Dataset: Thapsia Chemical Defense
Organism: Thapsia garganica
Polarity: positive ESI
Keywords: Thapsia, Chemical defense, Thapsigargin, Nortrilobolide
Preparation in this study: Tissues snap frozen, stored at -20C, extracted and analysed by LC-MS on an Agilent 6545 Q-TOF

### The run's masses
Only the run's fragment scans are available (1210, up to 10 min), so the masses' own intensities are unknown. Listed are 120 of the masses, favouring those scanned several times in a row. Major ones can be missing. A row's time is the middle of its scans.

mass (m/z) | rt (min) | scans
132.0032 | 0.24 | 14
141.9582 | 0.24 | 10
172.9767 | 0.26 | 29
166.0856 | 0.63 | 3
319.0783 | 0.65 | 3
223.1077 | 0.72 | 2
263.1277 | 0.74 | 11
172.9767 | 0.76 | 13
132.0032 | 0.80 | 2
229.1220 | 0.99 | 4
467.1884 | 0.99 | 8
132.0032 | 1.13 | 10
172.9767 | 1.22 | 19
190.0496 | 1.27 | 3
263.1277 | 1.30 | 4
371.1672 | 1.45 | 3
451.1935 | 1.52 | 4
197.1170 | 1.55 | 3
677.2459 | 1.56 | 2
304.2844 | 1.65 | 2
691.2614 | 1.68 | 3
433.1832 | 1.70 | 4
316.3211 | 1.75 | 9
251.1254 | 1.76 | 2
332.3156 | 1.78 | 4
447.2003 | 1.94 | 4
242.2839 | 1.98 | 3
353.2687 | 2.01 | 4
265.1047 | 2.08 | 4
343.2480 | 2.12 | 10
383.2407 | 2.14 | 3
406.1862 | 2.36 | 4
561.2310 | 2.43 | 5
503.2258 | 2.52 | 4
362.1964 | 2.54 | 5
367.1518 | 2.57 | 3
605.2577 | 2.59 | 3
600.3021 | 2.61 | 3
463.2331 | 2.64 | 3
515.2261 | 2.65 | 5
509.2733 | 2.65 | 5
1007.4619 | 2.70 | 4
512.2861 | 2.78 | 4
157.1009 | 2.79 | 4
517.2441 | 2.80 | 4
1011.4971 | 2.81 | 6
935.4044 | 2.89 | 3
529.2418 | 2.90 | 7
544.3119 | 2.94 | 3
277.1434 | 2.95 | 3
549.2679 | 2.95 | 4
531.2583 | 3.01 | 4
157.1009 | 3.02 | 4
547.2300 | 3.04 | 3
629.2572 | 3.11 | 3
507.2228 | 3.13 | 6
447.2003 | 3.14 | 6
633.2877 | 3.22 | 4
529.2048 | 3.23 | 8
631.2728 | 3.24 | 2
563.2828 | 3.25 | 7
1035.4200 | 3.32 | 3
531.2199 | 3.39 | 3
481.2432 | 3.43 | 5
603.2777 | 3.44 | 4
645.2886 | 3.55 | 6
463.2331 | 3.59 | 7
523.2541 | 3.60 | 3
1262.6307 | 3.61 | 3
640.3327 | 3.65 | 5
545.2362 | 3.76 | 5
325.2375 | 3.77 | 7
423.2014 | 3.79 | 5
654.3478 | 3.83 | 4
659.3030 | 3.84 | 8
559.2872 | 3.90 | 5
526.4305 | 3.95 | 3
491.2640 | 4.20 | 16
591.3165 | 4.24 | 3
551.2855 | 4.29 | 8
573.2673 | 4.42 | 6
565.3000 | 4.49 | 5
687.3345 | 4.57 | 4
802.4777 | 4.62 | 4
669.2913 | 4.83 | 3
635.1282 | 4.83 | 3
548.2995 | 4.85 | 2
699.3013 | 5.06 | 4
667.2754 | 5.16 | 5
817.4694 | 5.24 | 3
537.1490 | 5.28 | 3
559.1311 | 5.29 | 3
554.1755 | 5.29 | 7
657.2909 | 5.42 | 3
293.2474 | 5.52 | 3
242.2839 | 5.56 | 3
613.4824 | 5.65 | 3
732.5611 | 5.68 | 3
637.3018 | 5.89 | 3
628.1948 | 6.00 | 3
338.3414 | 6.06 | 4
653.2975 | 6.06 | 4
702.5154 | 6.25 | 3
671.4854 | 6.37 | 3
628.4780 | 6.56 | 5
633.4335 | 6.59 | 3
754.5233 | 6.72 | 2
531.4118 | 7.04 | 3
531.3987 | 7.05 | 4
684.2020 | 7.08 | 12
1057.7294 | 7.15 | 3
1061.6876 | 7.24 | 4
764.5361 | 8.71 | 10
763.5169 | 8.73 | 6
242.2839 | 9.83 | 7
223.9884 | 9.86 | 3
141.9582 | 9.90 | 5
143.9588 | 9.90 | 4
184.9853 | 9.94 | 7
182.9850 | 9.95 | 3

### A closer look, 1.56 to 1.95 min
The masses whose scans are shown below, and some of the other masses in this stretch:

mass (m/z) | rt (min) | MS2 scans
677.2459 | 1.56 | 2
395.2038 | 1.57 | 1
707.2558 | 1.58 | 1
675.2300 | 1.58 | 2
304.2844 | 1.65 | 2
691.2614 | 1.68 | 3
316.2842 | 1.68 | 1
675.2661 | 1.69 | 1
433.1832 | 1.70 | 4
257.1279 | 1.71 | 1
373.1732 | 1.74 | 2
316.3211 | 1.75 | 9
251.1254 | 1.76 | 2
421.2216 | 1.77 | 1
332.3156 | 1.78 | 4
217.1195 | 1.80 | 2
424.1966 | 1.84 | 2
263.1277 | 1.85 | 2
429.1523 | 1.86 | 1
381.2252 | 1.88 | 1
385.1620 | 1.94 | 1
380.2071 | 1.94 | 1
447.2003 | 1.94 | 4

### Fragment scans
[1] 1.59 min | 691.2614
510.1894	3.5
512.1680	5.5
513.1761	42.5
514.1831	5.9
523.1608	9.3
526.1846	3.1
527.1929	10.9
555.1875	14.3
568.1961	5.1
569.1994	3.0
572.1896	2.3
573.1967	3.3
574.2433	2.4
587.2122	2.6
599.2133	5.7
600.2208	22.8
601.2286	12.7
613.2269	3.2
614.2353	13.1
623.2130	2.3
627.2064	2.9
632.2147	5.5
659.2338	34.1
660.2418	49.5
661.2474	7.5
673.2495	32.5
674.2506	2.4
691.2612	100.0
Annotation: Neutral losses: H2O to 673.2495, CH4O to 659.2338. Formula candidates: C34H43O15+ 0.79; C35H39N4O11+ 0.10. Top candidate: [M+H]+ of C34H42O15. Assuming C34H43O15+: assigned ions: 673.2495 C34H41O14+, 659.2338 C33H39O14+, 627.2064 C32H35O13+, 623.2130 C33H35O12+, 613.2269 C32H37O12+, 601.2286 C31H37O12+, 599.2133 C31H35O12+, 587.2122 C30H35O12+, 573.1967 C29H33O12+, 569.1994 C30H33O11+, 555.1875 C29H31O11+, 523.1608 C21H31O15+. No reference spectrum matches.

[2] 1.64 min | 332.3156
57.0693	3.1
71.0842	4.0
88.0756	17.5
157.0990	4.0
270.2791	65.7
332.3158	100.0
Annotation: Likely formula C19H41NO3 ([M+H]+, ion C19H42NO3+). Likely class: Organonitrogen compounds.
Chance of each structure for C19H41NO3 [M+H]+: CCCCCCCCCCCCCN(CCO)CCOCCO (in silico): 20%; not listed: 80%
Peak assignments: 332.3158 C19H42NO3+ precursor; 270.2791 C17H36NO+ loss of C2H6O2; 88.0756 C4H10NO+; 71.0842 C5H11+; 57.0693 C4H9+

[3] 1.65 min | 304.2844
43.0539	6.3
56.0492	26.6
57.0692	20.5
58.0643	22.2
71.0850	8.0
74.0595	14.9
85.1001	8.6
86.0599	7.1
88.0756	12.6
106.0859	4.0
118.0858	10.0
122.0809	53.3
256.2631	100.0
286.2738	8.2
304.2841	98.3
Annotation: [M+H]+ of C17H37NO3; a weak lead is N,N-bis(2-hydroxyethyl)tridecan-1-amine oxide, CCCCCCCCCCCCC[N+]([O-])(CCO)CCO or something close to it.
Peak assignments: 304.2841 C17H38NO3+ precursor; 286.2738 C17H36NO2+ loss of H2O; 256.2631 C16H34NO+ loss of CH4O2; 122.0809 C4H12NO3+; 118.0858 C5H12NO2+; 106.0859 C4H12NO2+; 88.0756 C4H10NO+; 86.0599 C4H8NO+; 85.1001 C6H13+; 74.0595 C3H8NO+; 71.0850 C5H11+; 58.0643 C3H8N+; 57.0692 C4H9+; 56.0492 C3H6N+; 43.0539 C3H7+

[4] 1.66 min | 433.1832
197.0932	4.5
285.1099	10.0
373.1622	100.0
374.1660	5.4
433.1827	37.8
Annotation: Likely formula C21H30O8 ([M+Na]+, ion C21H30NaO8+).
Chance of each structure for C21H30O8 [M+Na]+: C=C1C(=O)OC2C(O)C(C)C3C(OC(=O)C(C)C)CC(O)C3(C)C(OC(C)=O)C12: 23%; C=C1C(=O)OC2C(O)C(C)C3C(OC(=O)C(C)C)CC(OC(C)=O)C3(C)C(O)C12: 4%; not listed: 73%
Peak assignments: 433.1827 C21H30NaO8+ precursor; 373.1622 C19H26NaO6+ loss of C2H4O2; 285.1099 C15H18NaO4+; 197.0932 C12H14NaO+

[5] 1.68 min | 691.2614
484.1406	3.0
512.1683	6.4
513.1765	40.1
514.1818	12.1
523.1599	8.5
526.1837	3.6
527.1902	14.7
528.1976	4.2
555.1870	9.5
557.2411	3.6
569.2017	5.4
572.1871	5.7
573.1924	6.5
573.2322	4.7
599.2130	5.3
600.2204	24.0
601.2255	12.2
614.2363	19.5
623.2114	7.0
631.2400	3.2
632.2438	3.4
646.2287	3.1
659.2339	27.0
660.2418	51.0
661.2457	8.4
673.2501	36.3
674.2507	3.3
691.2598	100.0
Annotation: Neutral losses: H2O to 673.2501, CH4O to 659.2339. Formula candidates: C34H43O15+ 0.81; C35H39N4O11+ 0.11. Top candidate: [M+H]+ of C34H42O15. Assuming C34H43O15+: assigned product ions: 673.2501 C34H41O14+, 659.2339 C33H39O14+, 631.2400 C32H39O13+, 623.2114 C33H35O12+, 601.2255 C31H37O12+, 599.2130 C31H35O12+, 573.2322 C30H37O11+, 573.1924 C29H33O12+, 569.2017 C30H33O11+, 555.1870 C29H31O11+, 527.1902 C28H31O10+. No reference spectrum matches.

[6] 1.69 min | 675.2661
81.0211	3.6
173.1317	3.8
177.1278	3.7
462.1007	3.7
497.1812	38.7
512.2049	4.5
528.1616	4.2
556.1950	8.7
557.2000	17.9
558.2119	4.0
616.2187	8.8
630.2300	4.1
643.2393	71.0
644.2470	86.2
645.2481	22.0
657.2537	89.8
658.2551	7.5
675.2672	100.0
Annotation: Neutral losses: H2O to 657.2537, CH4O to 643.2393. Formula candidates: C38H40N2NaO8+ 0.36; C40H39N2O8+ 0.25. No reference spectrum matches.

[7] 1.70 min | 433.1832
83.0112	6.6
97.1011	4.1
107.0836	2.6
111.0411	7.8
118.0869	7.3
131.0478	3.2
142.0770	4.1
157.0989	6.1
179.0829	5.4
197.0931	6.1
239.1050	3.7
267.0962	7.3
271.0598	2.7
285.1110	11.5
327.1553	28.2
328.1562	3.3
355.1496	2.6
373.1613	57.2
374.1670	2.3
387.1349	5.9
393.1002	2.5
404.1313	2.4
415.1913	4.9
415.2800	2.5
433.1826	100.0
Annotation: Tentative composition C21H30NaO8+.
Peak assignments: 433.1826 C21H30NaO8+ precursor; 373.1613 C19H26NaO6+ loss of C2H4O2; 355.1496 C19H24NaO5+ loss of C2H6O3; 327.1553 C18H24NaO4+; 285.1110 C15H18NaO4+; 239.1050 C14H16NaO2+; 197.0931 C12H14NaO+; 131.0478 C9H7O+; 111.0411 C4H8NaO2+; 97.1011 C7H13+; 83.0112 C2H4NaO2+

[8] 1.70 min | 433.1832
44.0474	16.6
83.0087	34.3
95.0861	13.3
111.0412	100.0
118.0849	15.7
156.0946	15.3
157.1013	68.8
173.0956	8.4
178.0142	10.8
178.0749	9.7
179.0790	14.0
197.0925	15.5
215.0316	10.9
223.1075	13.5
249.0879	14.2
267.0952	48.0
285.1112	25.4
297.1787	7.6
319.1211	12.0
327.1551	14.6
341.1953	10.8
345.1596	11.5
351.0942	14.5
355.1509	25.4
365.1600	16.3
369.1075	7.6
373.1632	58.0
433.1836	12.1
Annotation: Tentative composition C21H30NaO8+.
Peak assignments: 433.1836 C21H30NaO8+ precursor; 365.1600 C19H25O7+ loss of C2H5NaO; 341.1953 C18H29O6+ loss of C3HNaO2; 327.1551 C18H24NaO4+; 223.1075 C14H16NaO+; 215.0316 C10H8NaO4+; 197.0925 C12H14NaO+; 173.0956 C12H13O+; 157.1013 C12H13+; 111.0412 C4H8NaO2+; 95.0861 C7H11+

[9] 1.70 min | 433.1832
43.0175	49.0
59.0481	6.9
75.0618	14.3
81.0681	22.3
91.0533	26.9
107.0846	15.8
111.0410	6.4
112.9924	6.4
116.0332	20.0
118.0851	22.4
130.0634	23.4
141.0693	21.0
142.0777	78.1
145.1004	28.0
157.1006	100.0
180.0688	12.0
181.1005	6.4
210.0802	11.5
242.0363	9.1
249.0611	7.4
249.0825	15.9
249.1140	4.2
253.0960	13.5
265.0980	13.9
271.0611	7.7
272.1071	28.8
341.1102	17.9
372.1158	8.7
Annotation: Likely formula C21H30O8 ([M+Na]+, ion C21H30NaO8+). A better scan would help confirm this.
Chance of each structure for C21H30O8 [M+Na]+: C=C1C(=O)OC2C(O)C(C)C3C(OC(=O)C(C)C)CC(O)C3(C)C(OC(C)=O)C12: 16%; C=C1C(=O)OC2C(O)C(C)C3C(OC(=O)C(C)C)CC(OC(C)=O)C3(C)C(O)C12: 3%; not listed: 81%
Peak assignments: 249.0611 C9H13O8+; 181.1005 C14H13+; 157.1006 C12H13+; 145.1004 C11H13+; 142.0777 C11H10+•; 141.0693 C11H9+; 111.0410 C4H8NaO2+; 107.0846 C8H11+; 91.0533 C7H7+; 59.0481 C3H7O+; 43.0175 C2H3O+

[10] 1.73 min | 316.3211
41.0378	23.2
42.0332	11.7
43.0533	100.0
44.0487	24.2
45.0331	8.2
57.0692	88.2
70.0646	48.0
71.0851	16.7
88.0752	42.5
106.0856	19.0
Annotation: Likely formula C19H41NO2 ([M+H]+, ion C19H42NO2+).
Chance of each structure for C19H41NO2 [M+H]+: 2-[2-hydroxyethyl(pentadecyl)amino]ethanol, CCCCCCCCCCCCCCCN(CCO)CCO: 44%; 2-[2-hydroxyethyl(13-methyltetradecyl)amino]ethanol, CC(C)CCCCCCCCCCCCN(CCO)CCO: 4%; not listed: 52%
Peak assignments: 106.0856 C4H12NO2+; 88.0752 C4H10NO+; 71.0851 C5H11+; 70.0646 C4H8N+; 57.0692 C4H9+; 45.0331 C2H5O+; 44.0487 C2H6N+; 43.0533 C3H7+; 42.0332 C2H4N+; 41.0378 C3H5+

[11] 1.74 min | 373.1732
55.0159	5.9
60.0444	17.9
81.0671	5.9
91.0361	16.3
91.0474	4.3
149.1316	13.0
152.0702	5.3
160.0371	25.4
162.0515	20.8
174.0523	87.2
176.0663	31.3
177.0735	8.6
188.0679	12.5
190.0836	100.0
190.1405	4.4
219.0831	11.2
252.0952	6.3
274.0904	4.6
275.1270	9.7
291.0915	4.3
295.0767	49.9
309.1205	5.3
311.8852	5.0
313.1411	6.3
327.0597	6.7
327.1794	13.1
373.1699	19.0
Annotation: By mass alone: 149.1316 C11H17+, 60.0444 C2H6NO+. No formula scored well. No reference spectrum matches.

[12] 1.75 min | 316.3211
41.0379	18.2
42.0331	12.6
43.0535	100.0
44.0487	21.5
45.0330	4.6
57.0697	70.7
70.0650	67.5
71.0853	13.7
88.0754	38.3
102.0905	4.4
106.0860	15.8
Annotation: Likely formula C19H41NO2 ([M+H]+, ion C19H42NO2+). Likely class: Organonitrogen compounds.
Chance of each structure for C19H41NO2 [M+H]+: 2-[2-hydroxyethyl(pentadecyl)amino]ethanol, CCCCCCCCCCCCCCCN(CCO)CCO: 44%; 2-[2-hydroxyethyl(13-methyltetradecyl)amino]ethanol, CC(C)CCCCCCCCCCCCN(CCO)CCO: 4%; not listed: 52%
Peak assignments: 106.0860 C4H12NO2+; 102.0905 C5H12NO+; 88.0754 C4H10NO+; 71.0853 C5H11+; 70.0650 C4H8N+; 57.0697 C4H9+; 45.0330 C2H5O+; 44.0487 C2H6N+; 43.0535 C3H7+; 42.0331 C2H4N+; 41.0379 C3H5+

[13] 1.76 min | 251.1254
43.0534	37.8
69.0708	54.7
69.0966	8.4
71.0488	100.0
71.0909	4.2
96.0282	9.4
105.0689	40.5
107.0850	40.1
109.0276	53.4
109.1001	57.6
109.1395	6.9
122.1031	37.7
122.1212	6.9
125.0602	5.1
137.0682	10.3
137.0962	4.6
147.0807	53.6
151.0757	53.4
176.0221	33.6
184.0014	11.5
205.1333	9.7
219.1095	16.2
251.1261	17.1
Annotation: Tentative composition C12H20NaO4+.
Peak assignments: 251.1261 C12H20NaO4+ precursor; 151.0757 C9H11O2+; 147.0807 C10H11O+; 137.0962 C9H13O+; 125.0602 C7H9O2+; 109.1001 C8H13+; 109.0276 C6H5O2+; 107.0850 C8H11+; 105.0689 C8H9+; 71.0488 C4H7O+; 69.0708 C5H9+; 43.0534 C3H7+

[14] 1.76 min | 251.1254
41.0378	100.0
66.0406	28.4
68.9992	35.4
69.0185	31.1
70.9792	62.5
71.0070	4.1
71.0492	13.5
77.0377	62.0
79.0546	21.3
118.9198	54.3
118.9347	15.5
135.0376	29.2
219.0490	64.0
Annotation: Ion formula C12H20NaO4+; adduct and structure open. A better scan would help confirm this. Much of the strong signal is not assigned to this ion.

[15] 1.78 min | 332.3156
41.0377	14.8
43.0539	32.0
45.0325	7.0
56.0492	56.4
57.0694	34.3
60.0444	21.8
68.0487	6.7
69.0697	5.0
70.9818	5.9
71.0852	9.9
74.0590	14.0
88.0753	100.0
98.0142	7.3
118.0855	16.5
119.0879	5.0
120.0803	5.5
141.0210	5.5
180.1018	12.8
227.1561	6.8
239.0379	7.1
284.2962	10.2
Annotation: Likely formula C19H41NO3 ([M+H]+, ion C19H42NO3+).
Chance of each structure for C19H41NO3 [M+H]+: CCCCCCCCCCCCCCC[N+]([O-])(CCO)CCO (in silico): 16%; not listed: 84%
Peak assignments: 118.0855 C5H12NO2+; 88.0753 C4H10NO+; 74.0590 C3H8NO+; 71.0852 C5H11+; 69.0697 C5H9+; 68.0487 C4H6N+; 60.0444 C2H6NO+; 57.0694 C4H9+; 56.0492 C3H6N+; 45.0325 C2H5O+; 43.0539 C3H7+; 41.0377 C3H5+

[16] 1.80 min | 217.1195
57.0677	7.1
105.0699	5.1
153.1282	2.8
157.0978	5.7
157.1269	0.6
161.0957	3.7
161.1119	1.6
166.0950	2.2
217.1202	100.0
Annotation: Neutral losses: C2H4O2 to 157.0978. By mass alone: 105.0699 C8H9+. No formula scored well. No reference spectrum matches.

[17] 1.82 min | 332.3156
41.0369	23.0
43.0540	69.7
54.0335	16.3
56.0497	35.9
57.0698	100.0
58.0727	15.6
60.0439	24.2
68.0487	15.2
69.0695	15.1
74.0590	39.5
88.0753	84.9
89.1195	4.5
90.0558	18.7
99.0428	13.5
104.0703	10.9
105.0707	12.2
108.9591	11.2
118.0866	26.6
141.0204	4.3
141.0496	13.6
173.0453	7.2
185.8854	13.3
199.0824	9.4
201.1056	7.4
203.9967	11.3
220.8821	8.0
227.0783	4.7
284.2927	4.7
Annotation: Likely formula C19H41NO3 ([M+H]+, ion C19H42NO3+).
Chance of each structure for C19H41NO3 [M+H]+: CCCCCCCCCCCCCCC[N+]([O-])(CCO)CCO (in silico): 19%; not listed: 81%
Peak assignments: 284.2927 C18H38NO+ loss of CH4O2; 118.0866 C5H12NO2+; 105.0707 C8H9+; 104.0703 C4H10NO2+; 99.0428 C5H7O2+; 90.0558 C3H8NO2+; 88.0753 C4H10NO+; 74.0590 C3H8NO+; 69.0695 C5H9+; 68.0487 C4H6N+; 60.0439 C2H6NO+; 57.0698 C4H9+; 56.0497 C3H6N+; 54.0335 C3H4N+; 43.0540 C3H7+

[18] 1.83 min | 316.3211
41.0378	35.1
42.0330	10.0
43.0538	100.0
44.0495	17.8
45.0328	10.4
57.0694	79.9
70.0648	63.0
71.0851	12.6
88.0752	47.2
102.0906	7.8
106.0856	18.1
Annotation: Likely formula C19H41NO2 ([M+H]+, ion C19H42NO2+). Likely class: Organonitrogen compounds.
Chance of each structure for C19H41NO2 [M+H]+: 2-[2-hydroxyethyl(pentadecyl)amino]ethanol, CCCCCCCCCCCCCCCN(CCO)CCO: 44%; 2-[2-hydroxyethyl(13-methyltetradecyl)amino]ethanol, CC(C)CCCCCCCCCCCCN(CCO)CCO: 4%; not listed: 52%
Peak assignments: 106.0856 C4H12NO2+; 102.0906 C5H12NO+; 88.0752 C4H10NO+; 71.0851 C5H11+; 70.0648 C4H8N+; 57.0694 C4H9+; 45.0328 C2H5O+; 44.0495 C2H6N+; 43.0538 C3H7+; 42.0330 C2H4N+; 41.0378 C3H5+

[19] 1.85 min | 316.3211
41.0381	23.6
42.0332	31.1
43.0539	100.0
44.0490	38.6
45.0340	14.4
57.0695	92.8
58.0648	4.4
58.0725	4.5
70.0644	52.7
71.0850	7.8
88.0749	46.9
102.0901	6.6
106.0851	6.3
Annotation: Likely formula C19H41NO2 ([M+H]+, ion C19H42NO2+).
Chance of each structure for C19H41NO2 [M+H]+: 2-[2-hydroxyethyl(pentadecyl)amino]ethanol, CCCCCCCCCCCCCCCN(CCO)CCO: 44%; 2-[2-hydroxyethyl(13-methyltetradecyl)amino]ethanol, CC(C)CCCCCCCCCCCCN(CCO)CCO: 4%; not listed: 52%
Peak assignments: 106.0851 C4H12NO2+; 102.0901 C5H12NO+; 88.0749 C4H10NO+; 71.0850 C5H11+; 70.0644 C4H8N+; 58.0648 C3H8N+; 57.0695 C4H9+; 45.0340 C2H5O+; 44.0490 C2H6N+; 43.0539 C3H7+; 42.0332 C2H4N+; 41.0381 C3H5+

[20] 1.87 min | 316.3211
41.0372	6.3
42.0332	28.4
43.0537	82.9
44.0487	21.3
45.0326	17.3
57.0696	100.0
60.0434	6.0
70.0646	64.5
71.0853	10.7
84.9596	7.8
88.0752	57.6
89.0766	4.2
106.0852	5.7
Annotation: Likely formula C19H41NO2 ([M+H]+, ion C19H42NO2+).
Chance of each structure for C19H41NO2 [M+H]+: 2-[2-hydroxyethyl(pentadecyl)amino]ethanol, CCCCCCCCCCCCCCCN(CCO)CCO: 44%; 2-[2-hydroxyethyl(13-methyltetradecyl)amino]ethanol, CC(C)CCCCCCCCCCCCN(CCO)CCO: 4%; not listed: 52%
Peak assignments: 106.0852 C4H12NO2+; 88.0752 C4H10NO+; 71.0853 C5H11+; 70.0646 C4H8N+; 60.0434 C2H6NO+; 57.0696 C4H9+; 45.0326 C2H5O+; 44.0487 C2H6N+; 43.0537 C3H7+; 42.0332 C2H4N+

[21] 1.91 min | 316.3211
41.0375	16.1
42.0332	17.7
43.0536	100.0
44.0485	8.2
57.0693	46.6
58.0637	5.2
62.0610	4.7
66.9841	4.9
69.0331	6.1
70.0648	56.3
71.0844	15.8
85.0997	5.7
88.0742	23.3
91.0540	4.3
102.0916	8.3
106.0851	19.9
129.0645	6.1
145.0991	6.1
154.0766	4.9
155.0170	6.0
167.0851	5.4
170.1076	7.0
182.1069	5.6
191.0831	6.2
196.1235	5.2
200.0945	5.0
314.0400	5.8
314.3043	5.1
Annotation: Likely formula C19H41NO2 ([M+H]+, ion C19H42NO2+). Likely class: Organonitrogen compounds.
Chance of each structure for C19H41NO2 [M+H]+: 2-[2-hydroxyethyl(pentadecyl)amino]ethanol, CCCCCCCCCCCCCCCN(CCO)CCO: 44%; 2-[2-hydroxyethyl(13-methyltetradecyl)amino]ethanol, CC(C)CCCCCCCCCCCCN(CCO)CCO: 4%; not listed: 52%
Peak assignments: 106.0851 C4H12NO2+; 102.0916 C5H12NO+; 71.0844 C5H11+; 70.0648 C4H8N+; 69.0331 C4H5O+; 62.0610 C2H8NO+; 57.0693 C4H9+; 44.0485 C2H6N+; 43.0536 C3H7+; 42.0332 C2H4N+; 41.0375 C3H5+

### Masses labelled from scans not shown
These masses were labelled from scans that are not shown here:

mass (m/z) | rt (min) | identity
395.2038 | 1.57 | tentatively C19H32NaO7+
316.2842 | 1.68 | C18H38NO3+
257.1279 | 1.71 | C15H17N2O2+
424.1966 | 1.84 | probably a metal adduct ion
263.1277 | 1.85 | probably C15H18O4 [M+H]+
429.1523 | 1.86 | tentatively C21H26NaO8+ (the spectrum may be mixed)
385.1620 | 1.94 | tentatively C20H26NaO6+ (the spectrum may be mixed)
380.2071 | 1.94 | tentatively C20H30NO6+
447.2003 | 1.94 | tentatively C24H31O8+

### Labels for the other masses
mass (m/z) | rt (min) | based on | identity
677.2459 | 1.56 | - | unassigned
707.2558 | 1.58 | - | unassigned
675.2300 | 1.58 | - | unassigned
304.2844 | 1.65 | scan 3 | tentatively N,N-bis(2-hydroxyethyl)tridecan-1-amine oxide or an isomer, C17H37NO3 [M+H]+, usually a lab contaminant
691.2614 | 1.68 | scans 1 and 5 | unassigned
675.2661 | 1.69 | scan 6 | unassigned
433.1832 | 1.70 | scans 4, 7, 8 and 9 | probably C21H30O8 [M+Na]+
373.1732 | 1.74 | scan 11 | unassigned
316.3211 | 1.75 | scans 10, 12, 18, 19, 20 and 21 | probably C19H41NO2 [M+H]+
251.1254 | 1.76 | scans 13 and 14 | tentatively C12H20NaO4+
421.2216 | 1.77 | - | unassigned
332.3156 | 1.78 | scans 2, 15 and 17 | probably C19H41NO3 [M+H]+
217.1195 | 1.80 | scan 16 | unassigned
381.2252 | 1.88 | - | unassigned